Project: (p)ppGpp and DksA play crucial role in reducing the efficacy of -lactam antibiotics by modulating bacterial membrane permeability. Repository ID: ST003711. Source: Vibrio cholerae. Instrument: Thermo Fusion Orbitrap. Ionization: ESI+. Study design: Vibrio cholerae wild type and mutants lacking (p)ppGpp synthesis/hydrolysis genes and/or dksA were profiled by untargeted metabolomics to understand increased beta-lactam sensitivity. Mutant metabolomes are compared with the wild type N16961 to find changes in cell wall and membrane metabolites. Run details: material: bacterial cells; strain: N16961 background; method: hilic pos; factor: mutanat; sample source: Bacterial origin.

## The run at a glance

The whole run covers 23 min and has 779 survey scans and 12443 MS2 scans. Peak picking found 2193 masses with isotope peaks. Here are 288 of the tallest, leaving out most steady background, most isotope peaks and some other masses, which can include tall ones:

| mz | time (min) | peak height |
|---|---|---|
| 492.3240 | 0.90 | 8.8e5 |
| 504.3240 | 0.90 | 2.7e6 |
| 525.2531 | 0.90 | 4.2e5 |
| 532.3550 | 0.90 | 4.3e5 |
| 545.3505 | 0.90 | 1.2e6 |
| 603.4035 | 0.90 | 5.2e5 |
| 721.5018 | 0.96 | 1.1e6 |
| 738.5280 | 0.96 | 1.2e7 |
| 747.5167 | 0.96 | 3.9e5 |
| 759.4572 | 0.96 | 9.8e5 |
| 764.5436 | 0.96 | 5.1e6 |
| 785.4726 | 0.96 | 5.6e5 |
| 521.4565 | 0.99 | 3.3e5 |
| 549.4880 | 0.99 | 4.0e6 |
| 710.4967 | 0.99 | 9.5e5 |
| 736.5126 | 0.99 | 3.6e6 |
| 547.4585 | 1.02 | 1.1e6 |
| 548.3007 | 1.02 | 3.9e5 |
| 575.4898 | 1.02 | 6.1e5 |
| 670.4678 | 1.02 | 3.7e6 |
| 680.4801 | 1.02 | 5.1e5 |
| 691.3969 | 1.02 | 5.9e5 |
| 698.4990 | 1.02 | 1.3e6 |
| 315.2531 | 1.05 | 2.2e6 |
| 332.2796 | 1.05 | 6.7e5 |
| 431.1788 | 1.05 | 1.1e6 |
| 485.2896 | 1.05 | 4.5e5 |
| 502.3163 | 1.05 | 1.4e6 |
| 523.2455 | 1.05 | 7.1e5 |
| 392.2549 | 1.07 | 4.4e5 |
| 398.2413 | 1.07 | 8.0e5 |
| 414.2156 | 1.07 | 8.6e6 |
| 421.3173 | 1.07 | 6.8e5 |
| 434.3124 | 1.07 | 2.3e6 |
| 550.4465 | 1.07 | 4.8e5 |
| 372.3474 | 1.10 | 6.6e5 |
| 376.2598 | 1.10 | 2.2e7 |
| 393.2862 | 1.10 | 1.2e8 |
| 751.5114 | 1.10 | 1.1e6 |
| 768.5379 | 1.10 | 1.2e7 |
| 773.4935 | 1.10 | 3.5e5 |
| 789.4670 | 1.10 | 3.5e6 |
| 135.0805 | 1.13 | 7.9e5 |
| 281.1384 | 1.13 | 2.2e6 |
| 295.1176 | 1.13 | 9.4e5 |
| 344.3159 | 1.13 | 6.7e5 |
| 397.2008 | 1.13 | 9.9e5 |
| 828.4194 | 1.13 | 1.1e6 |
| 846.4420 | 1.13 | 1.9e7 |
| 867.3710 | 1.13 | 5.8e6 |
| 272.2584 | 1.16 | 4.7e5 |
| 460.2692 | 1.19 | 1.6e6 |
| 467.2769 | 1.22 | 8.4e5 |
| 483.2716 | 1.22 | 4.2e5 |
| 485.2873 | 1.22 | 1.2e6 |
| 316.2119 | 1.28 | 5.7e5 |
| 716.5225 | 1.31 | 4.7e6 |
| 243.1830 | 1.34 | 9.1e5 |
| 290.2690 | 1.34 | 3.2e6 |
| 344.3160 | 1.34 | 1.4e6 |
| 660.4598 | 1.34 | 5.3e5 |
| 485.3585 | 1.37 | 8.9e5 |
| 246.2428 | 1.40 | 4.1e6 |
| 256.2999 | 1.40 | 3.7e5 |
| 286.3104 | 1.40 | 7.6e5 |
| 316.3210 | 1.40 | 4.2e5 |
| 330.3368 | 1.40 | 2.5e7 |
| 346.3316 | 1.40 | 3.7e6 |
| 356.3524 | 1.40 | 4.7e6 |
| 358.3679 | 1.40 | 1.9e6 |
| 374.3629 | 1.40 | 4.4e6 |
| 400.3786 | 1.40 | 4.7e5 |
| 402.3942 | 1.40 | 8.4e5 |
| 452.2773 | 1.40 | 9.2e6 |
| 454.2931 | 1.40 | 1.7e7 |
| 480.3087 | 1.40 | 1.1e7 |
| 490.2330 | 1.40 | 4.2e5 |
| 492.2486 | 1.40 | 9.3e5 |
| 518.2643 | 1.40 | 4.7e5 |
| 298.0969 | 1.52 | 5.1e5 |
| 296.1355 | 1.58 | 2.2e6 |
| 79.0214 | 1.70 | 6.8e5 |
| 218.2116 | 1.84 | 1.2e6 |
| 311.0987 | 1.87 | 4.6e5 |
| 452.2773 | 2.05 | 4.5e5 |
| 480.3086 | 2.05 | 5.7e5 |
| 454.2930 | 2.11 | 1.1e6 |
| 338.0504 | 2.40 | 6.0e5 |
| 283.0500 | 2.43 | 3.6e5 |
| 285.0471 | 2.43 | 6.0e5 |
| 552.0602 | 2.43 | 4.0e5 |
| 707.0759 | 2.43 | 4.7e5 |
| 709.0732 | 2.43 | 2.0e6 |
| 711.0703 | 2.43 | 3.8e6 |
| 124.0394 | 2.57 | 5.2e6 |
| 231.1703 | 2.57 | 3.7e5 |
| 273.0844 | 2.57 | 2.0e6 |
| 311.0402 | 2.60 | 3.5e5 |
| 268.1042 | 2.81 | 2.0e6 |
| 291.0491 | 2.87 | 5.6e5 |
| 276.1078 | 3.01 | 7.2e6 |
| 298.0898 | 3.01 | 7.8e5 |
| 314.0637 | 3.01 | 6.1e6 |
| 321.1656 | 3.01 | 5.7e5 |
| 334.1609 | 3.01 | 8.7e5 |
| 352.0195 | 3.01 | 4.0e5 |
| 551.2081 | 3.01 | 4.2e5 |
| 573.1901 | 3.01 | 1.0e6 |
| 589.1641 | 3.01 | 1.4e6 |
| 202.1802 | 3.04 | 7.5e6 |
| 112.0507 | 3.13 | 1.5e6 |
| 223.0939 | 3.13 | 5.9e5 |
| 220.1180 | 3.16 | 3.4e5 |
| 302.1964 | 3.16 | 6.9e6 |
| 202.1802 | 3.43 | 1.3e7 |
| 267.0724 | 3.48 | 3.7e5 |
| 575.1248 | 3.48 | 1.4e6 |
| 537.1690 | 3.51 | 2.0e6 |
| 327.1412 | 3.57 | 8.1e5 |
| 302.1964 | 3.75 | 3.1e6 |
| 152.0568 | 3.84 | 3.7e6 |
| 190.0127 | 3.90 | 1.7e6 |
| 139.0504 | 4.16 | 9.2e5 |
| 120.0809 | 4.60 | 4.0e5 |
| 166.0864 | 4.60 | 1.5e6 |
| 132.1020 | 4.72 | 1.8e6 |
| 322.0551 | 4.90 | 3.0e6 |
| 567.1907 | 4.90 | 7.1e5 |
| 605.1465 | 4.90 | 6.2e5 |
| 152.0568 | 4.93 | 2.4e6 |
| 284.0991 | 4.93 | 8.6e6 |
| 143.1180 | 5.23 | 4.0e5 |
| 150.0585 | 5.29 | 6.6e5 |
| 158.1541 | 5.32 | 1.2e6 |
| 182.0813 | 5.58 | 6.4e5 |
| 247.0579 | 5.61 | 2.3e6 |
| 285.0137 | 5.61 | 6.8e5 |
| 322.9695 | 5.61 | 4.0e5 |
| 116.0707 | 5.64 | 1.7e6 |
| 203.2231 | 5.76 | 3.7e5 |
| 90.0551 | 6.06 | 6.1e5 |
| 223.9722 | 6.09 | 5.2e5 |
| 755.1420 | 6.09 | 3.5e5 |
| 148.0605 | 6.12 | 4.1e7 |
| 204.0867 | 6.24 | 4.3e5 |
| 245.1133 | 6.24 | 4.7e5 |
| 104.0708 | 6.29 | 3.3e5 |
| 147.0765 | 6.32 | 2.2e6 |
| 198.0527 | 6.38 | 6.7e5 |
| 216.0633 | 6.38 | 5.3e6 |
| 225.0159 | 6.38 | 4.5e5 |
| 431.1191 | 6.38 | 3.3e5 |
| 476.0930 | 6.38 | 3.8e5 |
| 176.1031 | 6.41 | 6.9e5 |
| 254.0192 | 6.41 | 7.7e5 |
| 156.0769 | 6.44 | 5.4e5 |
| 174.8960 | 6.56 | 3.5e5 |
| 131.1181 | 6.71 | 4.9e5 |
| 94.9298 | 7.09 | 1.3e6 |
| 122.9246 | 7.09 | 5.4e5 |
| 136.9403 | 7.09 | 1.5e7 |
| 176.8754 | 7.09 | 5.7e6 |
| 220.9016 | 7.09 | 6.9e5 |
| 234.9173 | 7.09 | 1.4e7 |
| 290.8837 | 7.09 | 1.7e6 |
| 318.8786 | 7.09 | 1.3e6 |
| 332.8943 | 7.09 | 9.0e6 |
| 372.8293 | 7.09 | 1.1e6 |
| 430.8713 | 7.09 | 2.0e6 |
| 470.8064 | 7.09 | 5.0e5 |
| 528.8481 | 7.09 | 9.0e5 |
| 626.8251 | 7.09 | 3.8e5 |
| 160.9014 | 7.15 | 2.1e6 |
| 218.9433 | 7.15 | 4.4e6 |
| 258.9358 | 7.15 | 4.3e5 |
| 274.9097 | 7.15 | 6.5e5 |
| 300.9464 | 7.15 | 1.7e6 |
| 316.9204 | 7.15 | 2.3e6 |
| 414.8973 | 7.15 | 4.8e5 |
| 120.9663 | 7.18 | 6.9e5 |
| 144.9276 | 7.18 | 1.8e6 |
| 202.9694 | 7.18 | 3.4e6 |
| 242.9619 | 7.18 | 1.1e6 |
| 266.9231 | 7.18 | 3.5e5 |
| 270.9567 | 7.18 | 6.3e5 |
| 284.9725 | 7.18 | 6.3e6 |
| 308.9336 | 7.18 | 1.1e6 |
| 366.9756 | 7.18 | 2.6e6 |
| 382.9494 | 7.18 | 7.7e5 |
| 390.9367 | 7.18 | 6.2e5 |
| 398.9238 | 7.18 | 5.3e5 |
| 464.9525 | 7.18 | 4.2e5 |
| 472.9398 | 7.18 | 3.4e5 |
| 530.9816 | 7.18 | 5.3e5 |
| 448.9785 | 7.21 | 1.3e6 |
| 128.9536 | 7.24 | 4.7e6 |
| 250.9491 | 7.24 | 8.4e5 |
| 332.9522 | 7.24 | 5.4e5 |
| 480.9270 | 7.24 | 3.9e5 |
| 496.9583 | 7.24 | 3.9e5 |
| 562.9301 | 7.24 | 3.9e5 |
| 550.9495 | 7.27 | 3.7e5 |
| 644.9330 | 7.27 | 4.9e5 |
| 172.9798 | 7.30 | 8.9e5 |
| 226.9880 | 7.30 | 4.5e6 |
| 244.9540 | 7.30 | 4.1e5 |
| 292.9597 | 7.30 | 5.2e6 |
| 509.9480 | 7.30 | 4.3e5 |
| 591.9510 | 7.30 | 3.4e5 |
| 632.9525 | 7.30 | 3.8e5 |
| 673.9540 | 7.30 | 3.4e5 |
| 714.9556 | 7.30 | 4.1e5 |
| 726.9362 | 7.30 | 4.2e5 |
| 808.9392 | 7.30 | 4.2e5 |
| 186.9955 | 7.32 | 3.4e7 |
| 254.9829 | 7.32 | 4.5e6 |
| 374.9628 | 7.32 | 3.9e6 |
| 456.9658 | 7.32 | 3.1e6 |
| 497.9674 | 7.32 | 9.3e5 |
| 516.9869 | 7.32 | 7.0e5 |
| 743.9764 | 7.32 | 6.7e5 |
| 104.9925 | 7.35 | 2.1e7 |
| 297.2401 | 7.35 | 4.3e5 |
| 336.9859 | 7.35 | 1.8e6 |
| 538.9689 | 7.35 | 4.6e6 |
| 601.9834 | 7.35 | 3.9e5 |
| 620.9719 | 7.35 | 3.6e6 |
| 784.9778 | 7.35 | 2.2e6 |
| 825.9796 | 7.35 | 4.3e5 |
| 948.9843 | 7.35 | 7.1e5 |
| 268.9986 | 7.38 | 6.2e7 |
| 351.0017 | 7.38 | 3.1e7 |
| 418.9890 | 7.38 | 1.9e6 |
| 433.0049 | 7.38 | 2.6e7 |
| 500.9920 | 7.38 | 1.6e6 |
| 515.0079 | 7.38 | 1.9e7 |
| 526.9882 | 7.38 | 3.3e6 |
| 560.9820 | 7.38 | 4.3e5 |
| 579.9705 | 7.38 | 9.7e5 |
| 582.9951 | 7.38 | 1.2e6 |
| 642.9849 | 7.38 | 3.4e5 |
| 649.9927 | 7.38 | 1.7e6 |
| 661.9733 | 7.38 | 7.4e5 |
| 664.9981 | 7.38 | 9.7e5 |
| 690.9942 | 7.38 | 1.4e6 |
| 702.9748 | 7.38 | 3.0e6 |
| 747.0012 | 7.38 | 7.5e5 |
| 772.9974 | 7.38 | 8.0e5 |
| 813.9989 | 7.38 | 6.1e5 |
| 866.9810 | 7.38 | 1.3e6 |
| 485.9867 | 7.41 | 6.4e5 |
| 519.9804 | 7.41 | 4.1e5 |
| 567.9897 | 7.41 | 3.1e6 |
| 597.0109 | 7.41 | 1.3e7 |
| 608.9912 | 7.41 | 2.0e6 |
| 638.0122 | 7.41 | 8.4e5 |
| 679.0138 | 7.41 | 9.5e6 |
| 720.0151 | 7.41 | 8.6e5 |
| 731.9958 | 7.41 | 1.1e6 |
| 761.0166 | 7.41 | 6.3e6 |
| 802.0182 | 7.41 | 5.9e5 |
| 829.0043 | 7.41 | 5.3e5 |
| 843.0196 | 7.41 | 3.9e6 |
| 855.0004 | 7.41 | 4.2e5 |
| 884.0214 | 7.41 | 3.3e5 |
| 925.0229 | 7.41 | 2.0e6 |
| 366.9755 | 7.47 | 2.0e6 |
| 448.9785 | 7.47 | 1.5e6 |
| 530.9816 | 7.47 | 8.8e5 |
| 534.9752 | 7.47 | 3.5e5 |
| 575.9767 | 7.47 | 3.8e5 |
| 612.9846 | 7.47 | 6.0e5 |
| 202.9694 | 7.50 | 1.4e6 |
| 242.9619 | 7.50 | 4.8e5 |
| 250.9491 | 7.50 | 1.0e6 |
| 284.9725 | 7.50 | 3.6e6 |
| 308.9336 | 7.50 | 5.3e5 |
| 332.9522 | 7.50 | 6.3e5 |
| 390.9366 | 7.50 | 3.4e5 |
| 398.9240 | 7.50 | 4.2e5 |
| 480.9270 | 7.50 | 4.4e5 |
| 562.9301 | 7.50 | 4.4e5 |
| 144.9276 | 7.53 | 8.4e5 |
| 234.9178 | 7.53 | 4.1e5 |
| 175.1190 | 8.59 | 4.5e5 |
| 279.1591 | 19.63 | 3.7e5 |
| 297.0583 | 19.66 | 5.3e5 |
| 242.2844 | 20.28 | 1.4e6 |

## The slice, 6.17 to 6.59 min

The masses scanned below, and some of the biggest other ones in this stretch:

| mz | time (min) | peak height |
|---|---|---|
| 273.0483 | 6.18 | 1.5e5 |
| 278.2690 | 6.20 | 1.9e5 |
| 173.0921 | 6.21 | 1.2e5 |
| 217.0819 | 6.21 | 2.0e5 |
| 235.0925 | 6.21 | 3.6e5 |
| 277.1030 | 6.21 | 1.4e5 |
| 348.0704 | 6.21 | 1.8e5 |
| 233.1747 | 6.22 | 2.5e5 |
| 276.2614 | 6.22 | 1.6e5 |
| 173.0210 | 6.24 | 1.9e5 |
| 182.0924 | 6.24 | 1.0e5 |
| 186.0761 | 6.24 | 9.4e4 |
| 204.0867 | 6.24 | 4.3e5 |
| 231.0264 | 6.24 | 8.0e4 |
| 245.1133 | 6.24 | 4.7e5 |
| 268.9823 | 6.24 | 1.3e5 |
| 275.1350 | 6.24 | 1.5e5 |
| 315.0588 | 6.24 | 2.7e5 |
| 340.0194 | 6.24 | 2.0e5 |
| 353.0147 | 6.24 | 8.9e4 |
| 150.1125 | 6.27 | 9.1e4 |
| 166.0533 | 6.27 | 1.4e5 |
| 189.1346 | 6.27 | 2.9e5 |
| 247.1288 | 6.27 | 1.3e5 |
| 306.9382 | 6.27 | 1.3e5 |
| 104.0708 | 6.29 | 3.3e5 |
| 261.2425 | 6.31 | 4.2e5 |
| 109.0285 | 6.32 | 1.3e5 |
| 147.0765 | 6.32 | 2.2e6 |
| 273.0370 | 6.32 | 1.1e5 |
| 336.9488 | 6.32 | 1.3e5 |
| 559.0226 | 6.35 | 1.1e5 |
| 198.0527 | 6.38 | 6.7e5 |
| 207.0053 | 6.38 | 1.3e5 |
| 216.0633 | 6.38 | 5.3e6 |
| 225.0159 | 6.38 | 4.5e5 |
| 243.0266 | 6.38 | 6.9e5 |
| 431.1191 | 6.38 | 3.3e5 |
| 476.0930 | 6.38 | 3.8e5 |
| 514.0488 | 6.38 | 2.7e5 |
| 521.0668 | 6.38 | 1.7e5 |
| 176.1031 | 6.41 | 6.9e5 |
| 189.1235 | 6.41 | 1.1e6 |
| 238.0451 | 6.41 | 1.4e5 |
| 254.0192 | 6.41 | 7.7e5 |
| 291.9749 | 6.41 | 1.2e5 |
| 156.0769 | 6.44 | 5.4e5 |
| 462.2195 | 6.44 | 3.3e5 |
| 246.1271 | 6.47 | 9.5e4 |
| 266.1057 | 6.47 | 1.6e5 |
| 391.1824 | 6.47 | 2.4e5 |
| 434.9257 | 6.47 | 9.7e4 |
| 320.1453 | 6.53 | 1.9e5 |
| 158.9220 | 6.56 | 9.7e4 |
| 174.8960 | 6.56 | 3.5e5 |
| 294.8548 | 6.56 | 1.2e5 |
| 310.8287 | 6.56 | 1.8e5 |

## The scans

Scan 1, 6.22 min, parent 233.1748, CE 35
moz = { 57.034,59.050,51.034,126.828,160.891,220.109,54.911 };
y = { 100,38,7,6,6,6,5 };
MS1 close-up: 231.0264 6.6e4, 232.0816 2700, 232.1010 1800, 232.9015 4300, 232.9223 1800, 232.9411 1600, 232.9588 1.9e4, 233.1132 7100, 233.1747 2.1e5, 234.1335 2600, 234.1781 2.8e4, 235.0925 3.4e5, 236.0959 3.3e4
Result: Tentative composition C12H25O4+. (p = 0.88).
Structure candidates, most likely first: CC(O)COC(C)COCC(C)OCC(C)O as [M+H-H2O]+, p=4%; Tetrapropylene glycol, CC(O)COC(C)COC(C)COC(C)CO as [M+H-H2O]+, p=4%; CC=COCC(C)OCC(C)OCC(C)O as [M+H]+, p=3%; something else, p=89%
Annotated peaks: m/z 57.034 C3H5O+; m/z 59.050 C3H7O+

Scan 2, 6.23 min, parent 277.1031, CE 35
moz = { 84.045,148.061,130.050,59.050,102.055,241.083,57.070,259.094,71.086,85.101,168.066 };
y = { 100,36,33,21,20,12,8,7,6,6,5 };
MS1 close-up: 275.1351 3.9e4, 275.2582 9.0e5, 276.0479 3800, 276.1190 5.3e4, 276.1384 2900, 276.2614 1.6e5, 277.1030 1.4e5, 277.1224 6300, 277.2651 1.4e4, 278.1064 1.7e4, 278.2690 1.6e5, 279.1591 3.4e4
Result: [M+H]+ of C10H16N2O7, probably .gamma.-Glutamyl-L-glutamic Acid, NC(CCC(=O)NC(CCC(=O)O)C(=O)O)C(=O)O. (p = 0.80). Class: Carboxylic acids and derivatives.
Structure candidates for C10H16N2O7 [M+H]+, most likely first: .gamma.-Glutamyl-L-glutamic Acid, NC(CCC(=O)NC(CCC(=O)O)C(=O)O)C(=O)O, p=80%; Glu-glu, NC(CCC(=O)O)C(=O)NC(CCC(=O)O)C(=O)O, p=5%; something else, p=15%
Annotated peaks: m/z 57.070 C4H9+; m/z 59.050 C3H7O+; m/z 71.086 C5H11+; m/z 84.045 C4H6NO+; m/z 85.101 C6H13+; m/z 102.055 C4H8NO2+ (*CCC(N)C(=O)O); m/z 130.050 C5H8NO3+ (*C(=O)CCC(N)C(=O)O); m/z 148.061 C5H10NO4+ (*NC(CCC(=O)O)C(=O)O); m/z 168.066 C8H10NO3+; m/z 241.083 C10H13N2O5+ (2 H2O lost); m/z 259.094 C10H15N2O6+ (H2O lost)

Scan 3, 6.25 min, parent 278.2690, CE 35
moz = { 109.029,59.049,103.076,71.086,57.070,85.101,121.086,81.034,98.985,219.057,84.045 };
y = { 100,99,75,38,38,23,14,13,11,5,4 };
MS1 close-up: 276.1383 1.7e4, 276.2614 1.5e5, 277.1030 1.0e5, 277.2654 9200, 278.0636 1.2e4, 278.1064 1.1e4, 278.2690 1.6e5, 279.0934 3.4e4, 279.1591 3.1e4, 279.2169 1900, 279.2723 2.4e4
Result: Tentative composition C15H36NO3+. (p = 0.79).
Annotated peaks: m/z 57.070 C4H9+; m/z 59.049 C3H7O+; m/z 71.086 C5H11+; m/z 85.101 C6H13+; m/z 103.076 C5H11O2+; m/z 121.086 C5H13O3+

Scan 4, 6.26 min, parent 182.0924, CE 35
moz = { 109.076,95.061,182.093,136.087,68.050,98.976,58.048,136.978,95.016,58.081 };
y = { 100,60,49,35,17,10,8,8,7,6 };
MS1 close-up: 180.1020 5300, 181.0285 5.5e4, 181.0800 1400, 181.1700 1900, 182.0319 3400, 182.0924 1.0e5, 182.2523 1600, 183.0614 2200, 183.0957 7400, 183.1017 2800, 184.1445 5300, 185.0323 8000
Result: Likely formula C8H11N3O2 ([M+H]+, ion C8H12N3O2+). (p = 0.96). Class: Carboxylic acids and derivatives.
Structure candidates for C8H11N3O2 [M+H]+, most likely first: CC1NC(C(=O)O)Cc2[nH]cnc21, p=36%; CC1(C(=O)O)Cc2nc[nH]c2CN1, p=10%; CC1(C(=O)O)NCCc2[nH]cnc21, p=4%; Cn1cnc2c1CC(C(=O)O)NC2, p=3%; something else, p=47%
Annotated peaks: m/z 68.050 C4H6N+; m/z 95.061 C5H7N2+ (C3H5NO2 lost); m/z 109.076 C6H9N2+ (C2H3NO2 lost); m/z 136.087 C7H10N3+ (CH2O2 lost); m/z 182.093 precursor

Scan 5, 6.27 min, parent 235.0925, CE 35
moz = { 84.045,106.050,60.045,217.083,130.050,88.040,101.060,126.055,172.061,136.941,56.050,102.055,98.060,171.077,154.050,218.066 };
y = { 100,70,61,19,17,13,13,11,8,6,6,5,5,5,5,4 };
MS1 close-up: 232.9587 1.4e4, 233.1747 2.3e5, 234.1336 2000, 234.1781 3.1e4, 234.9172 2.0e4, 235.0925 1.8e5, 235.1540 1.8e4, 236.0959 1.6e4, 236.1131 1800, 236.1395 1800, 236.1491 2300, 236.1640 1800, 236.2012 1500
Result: [M+H]+ of C8H14N2O6; a weak lead is H-glu-ser-oh, NC(CCC(=O)O)C(=O)NC(CO)C(=O)O or something close to it. (p = 0.69). Class: Carboxylic acids and derivatives.
Annotated peaks: m/z 56.050 C3H6N+; m/z 60.045 C2H6NO+; m/z 84.045 C4H6NO+; m/z 88.040 C3H6NO2+; m/z 98.060 C5H8NO+; m/z 101.060 C5H9O2+; m/z 102.055 C4H8NO2+; m/z 106.050 C3H8NO3+; m/z 126.055 C6H8NO2+; m/z 130.050 C5H8NO3+; m/z 154.050 C7H8NO3+; m/z 171.077 C7H11N2O3+ (CH2O2 + H2O lost); m/z 172.061 C7H10NO4+ (CH5NO2 lost); m/z 217.083 C8H13N2O5+ (H2O lost); m/z 218.066 C8H12NO6+ (NH3 lost)

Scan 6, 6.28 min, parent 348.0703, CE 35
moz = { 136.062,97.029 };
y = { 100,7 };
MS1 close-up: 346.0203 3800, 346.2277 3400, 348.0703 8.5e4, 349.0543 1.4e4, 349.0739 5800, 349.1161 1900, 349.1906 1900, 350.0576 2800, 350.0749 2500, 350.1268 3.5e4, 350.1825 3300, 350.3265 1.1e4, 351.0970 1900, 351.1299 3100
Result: Tentatively adenosine 5'-monophosphate, Nc1ncnc2c1ncn2C1OC(COP(=O)(O)O)C(O)C1O (C10H14N5O7P, [M+H]+). (p = 0.61).
Structure candidates for C10H14N5O7P [M+H]+, most likely first: adenosine 5'-monophosphate, Nc1ncnc2c1ncn2C1OC(COP(=O)(O)O)C(O)C1O, p=61%; 2'-Adenylic acid, Nc1ncnc2c1ncn2C1OC(CO)C(O)C1OP(=O)(O)O, p=7%; something else, p=32%
Annotated peaks: m/z 97.029 C5H5O2+; m/z 136.062 C5H6N5+

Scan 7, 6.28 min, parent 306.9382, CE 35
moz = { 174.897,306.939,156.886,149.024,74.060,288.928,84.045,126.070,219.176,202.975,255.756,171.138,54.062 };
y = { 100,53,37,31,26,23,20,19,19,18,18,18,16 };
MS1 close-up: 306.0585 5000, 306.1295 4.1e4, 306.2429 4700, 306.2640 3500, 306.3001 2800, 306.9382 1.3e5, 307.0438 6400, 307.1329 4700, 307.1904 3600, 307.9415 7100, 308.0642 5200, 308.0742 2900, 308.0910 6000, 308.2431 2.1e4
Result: Losses from the precursor: H2O to 288.928, C5H8O4 to 174.897. No confident formula. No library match.

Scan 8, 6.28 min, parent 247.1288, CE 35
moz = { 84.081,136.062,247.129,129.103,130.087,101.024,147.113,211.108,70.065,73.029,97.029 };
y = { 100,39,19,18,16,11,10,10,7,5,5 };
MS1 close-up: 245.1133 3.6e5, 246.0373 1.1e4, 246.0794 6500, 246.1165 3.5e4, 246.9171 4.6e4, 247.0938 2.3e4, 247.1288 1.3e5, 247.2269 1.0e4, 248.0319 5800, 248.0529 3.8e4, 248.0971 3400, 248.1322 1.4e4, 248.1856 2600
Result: Tentatively 6-amino-2-(3-carboxypropanoylamino)hexanoic acid, NCCCCC(NC(=O)CCC(=O)O)C(=O)O (C10H18N2O5, [M+H]+). (p = 0.68). Class: Carboxylic acids and derivatives.
Structure candidates for C10H18N2O5 [M+H]+, most likely first: 6-amino-2-(3-carboxypropanoylamino)hexanoic acid, NCCCCC(NC(=O)CCC(=O)O)C(=O)O, p=68%; something else, p=32%
Annotated peaks: m/z 70.065 C4H8N+; m/z 73.029 C3H5O2+; m/z 84.081 C5H10N+; m/z 97.029 C5H5O2+; m/z 101.024 C4H5O3+; m/z 129.103 C6H13N2O+; m/z 130.087 C6H12NO2+; m/z 147.113 C6H15N2O2+; m/z 211.108 C10H15N2O3+ (2 H2O lost); m/z 247.129 precursor

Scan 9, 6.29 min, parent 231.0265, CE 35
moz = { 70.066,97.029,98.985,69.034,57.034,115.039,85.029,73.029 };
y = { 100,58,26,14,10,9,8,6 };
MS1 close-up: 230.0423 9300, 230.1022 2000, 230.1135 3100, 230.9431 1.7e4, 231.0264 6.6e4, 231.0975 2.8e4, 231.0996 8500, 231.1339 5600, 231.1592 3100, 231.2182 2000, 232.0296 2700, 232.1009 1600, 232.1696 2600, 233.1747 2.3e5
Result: Losses from the precursor: C5H8O4 to 98.985. No confident formula. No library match.

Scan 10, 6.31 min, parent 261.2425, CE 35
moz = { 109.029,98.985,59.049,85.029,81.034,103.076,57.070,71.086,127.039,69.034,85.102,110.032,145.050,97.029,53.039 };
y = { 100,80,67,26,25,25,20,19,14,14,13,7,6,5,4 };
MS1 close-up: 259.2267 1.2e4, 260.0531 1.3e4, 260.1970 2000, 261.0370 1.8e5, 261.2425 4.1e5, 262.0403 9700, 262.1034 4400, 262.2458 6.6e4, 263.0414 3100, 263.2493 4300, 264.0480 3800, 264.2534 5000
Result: The ion is C15H33O3+.

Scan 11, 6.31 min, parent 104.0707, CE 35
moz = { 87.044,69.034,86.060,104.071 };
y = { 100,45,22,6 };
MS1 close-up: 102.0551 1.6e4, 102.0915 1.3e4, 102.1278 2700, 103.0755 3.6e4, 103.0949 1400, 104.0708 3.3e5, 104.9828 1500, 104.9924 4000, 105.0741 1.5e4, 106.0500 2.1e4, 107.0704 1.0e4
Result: The ion is C4H10NO2+. (p = 1.00).
Annotated peaks: m/z 69.034 C4H5O+ (H2O + NH3 lost); m/z 86.060 C4H8NO+ (H2O lost); m/z 87.044 C4H7O2+ (NH3 lost); m/z 104.071 precursor

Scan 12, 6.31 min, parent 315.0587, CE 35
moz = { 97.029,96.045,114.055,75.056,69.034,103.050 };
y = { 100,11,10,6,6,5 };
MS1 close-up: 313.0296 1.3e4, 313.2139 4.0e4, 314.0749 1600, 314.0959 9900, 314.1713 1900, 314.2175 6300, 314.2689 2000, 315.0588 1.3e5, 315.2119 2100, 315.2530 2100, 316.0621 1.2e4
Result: Comes out with scan 2, and the two masses fit one molecule, C10H16N2O7, as [M+H]+ there and [M+K]+ here. [M+K]+ of C10H16N2O7, probably .gamma.-Glutamyl-L-glutamic Acid, NC(CCC(=O)NC(CCC(=O)O)C(=O)O)C(=O)O. (p = 0.74). Class: Carboxylic acids and derivatives. Another ion of the same compound would help confirm this.
Annotated peaks: m/z 69.034 C4H5O+; m/z 75.056 C2H7N2O+; m/z 96.045 C5H6NO+; m/z 97.029 C5H5O2+; m/z 103.050 C3H7N2O2+; m/z 114.055 C5H8NO2+

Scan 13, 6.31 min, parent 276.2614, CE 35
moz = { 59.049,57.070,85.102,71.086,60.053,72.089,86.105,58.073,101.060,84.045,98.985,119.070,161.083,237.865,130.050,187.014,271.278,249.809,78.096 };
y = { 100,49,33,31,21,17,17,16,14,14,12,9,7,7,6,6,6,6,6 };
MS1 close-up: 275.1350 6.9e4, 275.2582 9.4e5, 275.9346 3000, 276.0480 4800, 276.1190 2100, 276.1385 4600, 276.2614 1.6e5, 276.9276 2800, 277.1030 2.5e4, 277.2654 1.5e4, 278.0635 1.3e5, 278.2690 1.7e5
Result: Likely formula C16H34O3 ([M+H]+, ion C16H35O3+). What was isolated is the M+1 isotope of that ion. (p = 0.91)

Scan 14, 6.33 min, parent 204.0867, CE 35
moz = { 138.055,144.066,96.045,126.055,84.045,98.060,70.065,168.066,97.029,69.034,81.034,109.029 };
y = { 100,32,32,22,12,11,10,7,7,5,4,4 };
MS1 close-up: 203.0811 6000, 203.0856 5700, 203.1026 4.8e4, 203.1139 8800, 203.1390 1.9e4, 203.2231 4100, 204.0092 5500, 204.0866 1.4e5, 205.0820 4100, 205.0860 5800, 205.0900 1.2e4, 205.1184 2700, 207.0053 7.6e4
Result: Likely N-acetylglucosamine, CC(=O)NC1C(O)OC(CO)C(O)C1O or a close isomer (C8H15NO6, [M+H-H2O]+). (p = 0.74). Class: Organooxygen compounds.
Structure candidates, most likely first: N-acetylglucosamine, CC(=O)NC1C(O)OC(CO)C(O)C1O as [M+H-H2O]+, p=23%; N-Acetyl-D-Mannosamine, CC(=O)NC(C=O)C(O)C(O)C(O)CO as [M+H-H2O]+, p=12%; CC(=O)NC1C2OCC(O2)C(O)C1O as [M+H]+, p=10%; CC(=O)NC1C(O)C(O)OC(CO)C1O as [M+H-H2O]+, p=4%; something else, p=51%
Annotated peaks: m/z 69.034 C4H5O+; m/z 70.065 C4H8N+; m/z 81.034 C5H5O+; m/z 84.045 C4H6NO+; m/z 96.045 C5H6NO+; m/z 97.029 C5H5O2+; m/z 98.060 C5H8NO+; m/z 109.029 C6H5O2+; m/z 126.055 C6H8NO2+ (C2H6O3 lost); m/z 138.055 C7H8NO2+; m/z 144.066 C6H10NO3+ (C2H4O2 lost); m/z 168.066 C8H10NO3+ (2 H2O lost)

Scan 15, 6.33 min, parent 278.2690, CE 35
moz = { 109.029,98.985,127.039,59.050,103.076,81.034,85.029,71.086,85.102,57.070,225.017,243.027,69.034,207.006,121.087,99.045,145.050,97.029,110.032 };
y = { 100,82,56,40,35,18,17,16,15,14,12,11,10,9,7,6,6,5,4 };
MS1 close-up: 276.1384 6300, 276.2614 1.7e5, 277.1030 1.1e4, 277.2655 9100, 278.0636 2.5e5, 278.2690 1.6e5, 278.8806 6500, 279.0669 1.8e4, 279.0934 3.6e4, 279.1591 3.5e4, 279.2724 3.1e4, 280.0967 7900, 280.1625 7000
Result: Tentative composition C15H36NO3+. The spectrum may be mixed.

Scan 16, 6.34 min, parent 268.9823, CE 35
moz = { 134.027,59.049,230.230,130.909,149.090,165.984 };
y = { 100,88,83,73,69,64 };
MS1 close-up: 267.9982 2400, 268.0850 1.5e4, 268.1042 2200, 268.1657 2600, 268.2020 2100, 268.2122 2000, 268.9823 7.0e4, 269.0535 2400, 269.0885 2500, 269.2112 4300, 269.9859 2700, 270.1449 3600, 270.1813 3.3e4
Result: Tentative composition C5H11KO8P+. Another ion of the same compound would help confirm this. Some main peaks are unassigned, so the spectrum may be mixed.

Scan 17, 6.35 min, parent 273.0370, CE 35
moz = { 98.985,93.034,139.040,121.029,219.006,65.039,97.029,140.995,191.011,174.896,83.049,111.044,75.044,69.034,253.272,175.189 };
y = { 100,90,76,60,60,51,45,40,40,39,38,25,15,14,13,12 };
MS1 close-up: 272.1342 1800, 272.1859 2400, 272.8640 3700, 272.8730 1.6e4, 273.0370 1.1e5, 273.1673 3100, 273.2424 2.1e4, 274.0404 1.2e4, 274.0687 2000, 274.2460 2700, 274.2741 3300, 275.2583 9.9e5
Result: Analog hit: Glucose 6-phosphate | O=C(C(O)CO)C(O)C(O)COP(=O)(O)O | [M+H]+ | delta +12.0000 | +C. Likely C7H13O9P, observed as [M+H]+. The link is tentative.
Annotated peaks: m/z 65.039 C5H5+; m/z 69.034 C4H5O+; m/z 93.034 C6H5O+; m/z 97.029 C5H5O2+; m/z 98.985 H4O4P+; m/z 111.044 C6H7O2+; m/z 121.029 C7H5O2+; m/z 139.040 C7H7O3+; m/z 219.006 C7H8O6P+ (3 H2O lost)

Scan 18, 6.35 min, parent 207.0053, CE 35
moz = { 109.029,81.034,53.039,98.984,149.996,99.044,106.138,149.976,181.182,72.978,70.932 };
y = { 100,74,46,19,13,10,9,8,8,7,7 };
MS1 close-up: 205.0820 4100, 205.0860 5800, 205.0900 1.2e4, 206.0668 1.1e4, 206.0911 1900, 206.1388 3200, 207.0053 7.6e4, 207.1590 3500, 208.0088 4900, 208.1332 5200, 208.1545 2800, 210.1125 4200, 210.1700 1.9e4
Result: The ion is C6H8O6P+. (p = 1.00).
Annotated peaks: m/z 53.039 C4H5+; m/z 81.034 C5H5O+; m/z 98.984 H4O4P+; m/z 99.044 C5H7O2+; m/z 109.029 C6H5O2+ (H3PO4 lost)

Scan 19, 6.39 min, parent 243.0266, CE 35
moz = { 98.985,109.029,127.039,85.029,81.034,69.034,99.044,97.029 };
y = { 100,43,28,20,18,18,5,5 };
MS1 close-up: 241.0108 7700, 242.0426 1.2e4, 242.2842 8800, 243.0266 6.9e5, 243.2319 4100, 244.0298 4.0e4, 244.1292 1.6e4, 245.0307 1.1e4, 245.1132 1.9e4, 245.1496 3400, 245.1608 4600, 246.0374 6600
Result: The ion is C6H12O8P+. (p = 1.00). Class: Organooxygen compounds.
Annotated peaks: m/z 69.034 C4H5O+; m/z 81.034 C5H5O+; m/z 85.029 C4H5O2+; m/z 97.029 C5H5O2+; m/z 98.985 H4O4P+; m/z 99.044 C5H7O2+; m/z 109.029 C6H5O2+; m/z 127.039 C6H7O3+

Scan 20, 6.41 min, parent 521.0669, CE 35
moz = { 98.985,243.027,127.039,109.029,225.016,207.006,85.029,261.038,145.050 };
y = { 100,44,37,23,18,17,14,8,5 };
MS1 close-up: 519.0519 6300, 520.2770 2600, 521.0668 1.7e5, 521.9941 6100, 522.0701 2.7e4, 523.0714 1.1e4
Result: The ion is C12H27O18P2+. (p = 0.99). Class: Organooxygen compounds.
Annotated peaks: m/z 85.029 C4H5O2+; m/z 98.985 H4O4P+; m/z 109.029 C6H5O2+; m/z 127.039 C6H7O3+; m/z 145.050 C6H9O4+; m/z 207.006 C6H8O6P+; m/z 225.016 C6H10O7P+; m/z 243.027 C6H12O8P+; m/z 261.038 C6H14O9P+

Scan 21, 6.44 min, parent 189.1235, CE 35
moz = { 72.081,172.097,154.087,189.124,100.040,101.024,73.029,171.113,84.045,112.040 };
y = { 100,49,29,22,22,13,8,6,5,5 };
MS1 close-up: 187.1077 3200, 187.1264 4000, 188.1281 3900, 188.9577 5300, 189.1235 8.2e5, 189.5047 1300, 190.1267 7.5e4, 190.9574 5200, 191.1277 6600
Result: Level 2: C8H16N2O3 | [M+H]+ | NCCCCNC(=O)CCC(=O)O.
Annotated peaks: m/z 72.081 C4H10N+ (*CCCCN); m/z 73.029 C3H5O2+; m/z 84.045 C4H6NO+; m/z 100.040 C4H6NO2+ (C4H11NO lost); m/z 101.024 C4H5O3+ (*C(=O)CCC(=O)O); m/z 112.040 C5H6NO2+; m/z 154.087 C8H12NO2+ (H2O + NH3 lost); m/z 172.097 C8H14NO3+ (NH3 lost); m/z 189.124 precursor

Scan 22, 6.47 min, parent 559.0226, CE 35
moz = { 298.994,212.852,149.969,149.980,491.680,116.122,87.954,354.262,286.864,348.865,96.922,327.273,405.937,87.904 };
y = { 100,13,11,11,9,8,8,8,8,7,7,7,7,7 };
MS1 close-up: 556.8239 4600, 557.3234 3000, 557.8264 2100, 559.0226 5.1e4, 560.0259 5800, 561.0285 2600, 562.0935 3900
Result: The ion is C12H26KO18P2+. Another ion of the same compound would help confirm this. (p = 0.95)

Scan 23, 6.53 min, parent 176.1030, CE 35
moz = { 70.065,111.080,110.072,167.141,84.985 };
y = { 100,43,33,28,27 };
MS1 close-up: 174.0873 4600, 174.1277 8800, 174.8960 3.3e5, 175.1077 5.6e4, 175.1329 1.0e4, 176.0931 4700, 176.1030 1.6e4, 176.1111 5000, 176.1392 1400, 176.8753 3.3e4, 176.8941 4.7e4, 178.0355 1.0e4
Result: Likely formula C6H13N3O3 ([M+H]+, ion C6H14N3O3+). (p = 0.83).
Structure candidates for C6H13N3O3 [M+H]+, most likely first: Citrulline, NC(=O)NCCCC(N)C(=O)O, p=34%; something else, p=66%
Annotated peaks: m/z 70.065 C4H8N+; m/z 110.072 C5H8N3+

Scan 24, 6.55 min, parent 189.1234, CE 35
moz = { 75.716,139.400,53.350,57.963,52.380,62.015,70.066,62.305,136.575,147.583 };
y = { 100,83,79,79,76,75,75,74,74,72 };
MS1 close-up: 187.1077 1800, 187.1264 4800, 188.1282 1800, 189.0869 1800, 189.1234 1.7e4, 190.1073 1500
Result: The ion is C8H17N2O3+. A better scan would help confirm this. Some main peaks are unassigned, so the spectrum may be mixed.

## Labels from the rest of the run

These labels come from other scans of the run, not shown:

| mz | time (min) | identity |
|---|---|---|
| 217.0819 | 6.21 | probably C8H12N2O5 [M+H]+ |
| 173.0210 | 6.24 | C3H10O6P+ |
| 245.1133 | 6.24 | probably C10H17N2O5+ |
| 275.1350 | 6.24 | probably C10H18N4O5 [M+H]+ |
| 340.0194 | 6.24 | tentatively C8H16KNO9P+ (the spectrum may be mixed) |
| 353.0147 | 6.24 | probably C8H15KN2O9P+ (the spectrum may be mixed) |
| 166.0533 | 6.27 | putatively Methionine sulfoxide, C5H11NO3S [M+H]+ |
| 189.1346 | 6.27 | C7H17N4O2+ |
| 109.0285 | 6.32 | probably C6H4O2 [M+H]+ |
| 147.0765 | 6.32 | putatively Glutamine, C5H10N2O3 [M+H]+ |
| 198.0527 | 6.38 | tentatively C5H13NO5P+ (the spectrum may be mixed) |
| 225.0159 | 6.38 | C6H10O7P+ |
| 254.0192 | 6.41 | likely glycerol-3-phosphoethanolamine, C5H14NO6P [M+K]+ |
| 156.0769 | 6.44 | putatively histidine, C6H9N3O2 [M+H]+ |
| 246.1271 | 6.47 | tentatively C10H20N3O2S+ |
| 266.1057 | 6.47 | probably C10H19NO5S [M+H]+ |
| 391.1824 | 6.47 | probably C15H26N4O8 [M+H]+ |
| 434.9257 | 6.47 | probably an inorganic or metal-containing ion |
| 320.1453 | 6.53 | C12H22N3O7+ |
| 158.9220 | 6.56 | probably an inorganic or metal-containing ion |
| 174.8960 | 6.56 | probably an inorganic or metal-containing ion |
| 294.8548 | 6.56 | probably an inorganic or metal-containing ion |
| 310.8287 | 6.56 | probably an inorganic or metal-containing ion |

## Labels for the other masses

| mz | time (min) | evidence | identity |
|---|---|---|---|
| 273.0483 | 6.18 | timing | probably [M+K]+ of the molecule that gives 235.0925 (tentatively H-glu-ser-oh or an isomer) |
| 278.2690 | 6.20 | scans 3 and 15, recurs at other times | tentatively C15H36NO3+ (perhaps background, or a peak's tail) |
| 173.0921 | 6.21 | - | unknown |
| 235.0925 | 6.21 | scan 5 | tentatively H-glu-ser-oh or an isomer, C8H14N2O6 [M+H]+ |
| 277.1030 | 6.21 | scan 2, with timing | probably [M+H]+ of the molecule that gives 315.0588 (likely .gamma.-Glutamyl-L-glutamic Acid) |
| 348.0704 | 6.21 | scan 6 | tentatively adenosine 5'-monophosphate, C10H14N5O7P [M+H]+ |
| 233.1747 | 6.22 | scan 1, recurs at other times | tentatively C12H25O4+ (perhaps background, or a peak's tail) |
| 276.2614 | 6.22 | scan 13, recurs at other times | perhaps an isotope peak of C16H35O3+ (perhaps background, or a peak's tail) |
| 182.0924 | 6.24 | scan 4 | probably C8H11N3O2 [M+H]+ |
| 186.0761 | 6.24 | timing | probably [M+H-2H2O]+ of the molecule that gives 204.0867 (likely N-acetylglucosamine or an isomer) |
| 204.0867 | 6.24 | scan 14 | likely N-acetylglucosamine or an isomer, C8H15NO6 [M+H-H2O]+ |
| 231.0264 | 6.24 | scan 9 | unknown |
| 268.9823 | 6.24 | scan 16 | tentatively C5H11KO8P+ (the spectrum may be mixed) |
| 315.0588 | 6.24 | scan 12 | likely .gamma.-Glutamyl-L-glutamic Acid, C10H16N2O7 [M+K]+ |
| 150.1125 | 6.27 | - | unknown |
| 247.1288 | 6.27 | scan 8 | tentatively 6-amino-2-(3-carboxypropanoylamino)hexanoic acid, C10H18N2O5 [M+H]+ |
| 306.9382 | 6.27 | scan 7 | unknown |
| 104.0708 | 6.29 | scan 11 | C4H10NO2+ |
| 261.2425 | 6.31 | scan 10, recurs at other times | probably C15H33O3+ (perhaps background, or a peak's tail) |
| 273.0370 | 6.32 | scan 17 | probably C7H13O9P [M+H]+ |
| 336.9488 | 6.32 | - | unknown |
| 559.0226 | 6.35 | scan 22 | probably C12H26KO18P2+ |
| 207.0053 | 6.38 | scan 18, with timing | C6H8O6P+, probably an in-source fragment of the molecule that gives 521.0668 (C12H27O18P2+) |
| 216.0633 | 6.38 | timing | probably [M+H]+ of the molecule that gives 254.0192 (likely glycerol-3-phosphoethanolamine) |
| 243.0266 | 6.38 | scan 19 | C6H12O8P+ |
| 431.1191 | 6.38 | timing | probably [2M+H]+ of the molecule that gives 254.0192 (likely glycerol-3-phosphoethanolamine) |
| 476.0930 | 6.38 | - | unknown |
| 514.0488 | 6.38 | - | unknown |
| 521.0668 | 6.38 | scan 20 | C12H27O18P2+ |
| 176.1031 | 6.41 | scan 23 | probably C6H13N3O3 [M+H]+ |
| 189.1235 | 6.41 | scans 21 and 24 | putatively NCCCCNC(=O)CCC(=O)O, C8H16N2O3 [M+H]+ |
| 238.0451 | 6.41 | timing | probably [M+Na]+ of the molecule that gives 254.0192 (likely glycerol-3-phosphoethanolamine) |
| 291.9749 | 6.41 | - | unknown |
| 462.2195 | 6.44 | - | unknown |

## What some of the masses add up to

- At 6.21 min, 2 masses probably come from one molecule, tentatively H-glu-ser-oh or an isomer (C8H14N2O6): 235.0925 [M+H]+ and 273.0483 [M+K]+.
- At 6.24 min, 2 masses probably come from one molecule, likely .gamma.-Glutamyl-L-glutamic Acid (C10H16N2O7): 315.0588 [M+K]+ and 277.1030 [M+H]+.
- At 6.24 min, 2 masses probably come from one molecule, likely N-acetylglucosamine or an isomer (C8H15NO6): 204.0867 [M+H-H2O]+ and 186.0761 [M+H-2H2O]+.
- At 6.41 min, 4 masses probably come from one molecule, likely glycerol-3-phosphoethanolamine (C5H14NO6P): 254.0192 [M+K]+, 216.0633 [M+H]+, 238.0451 [M+Na]+ and 431.1191 [2M+H]+.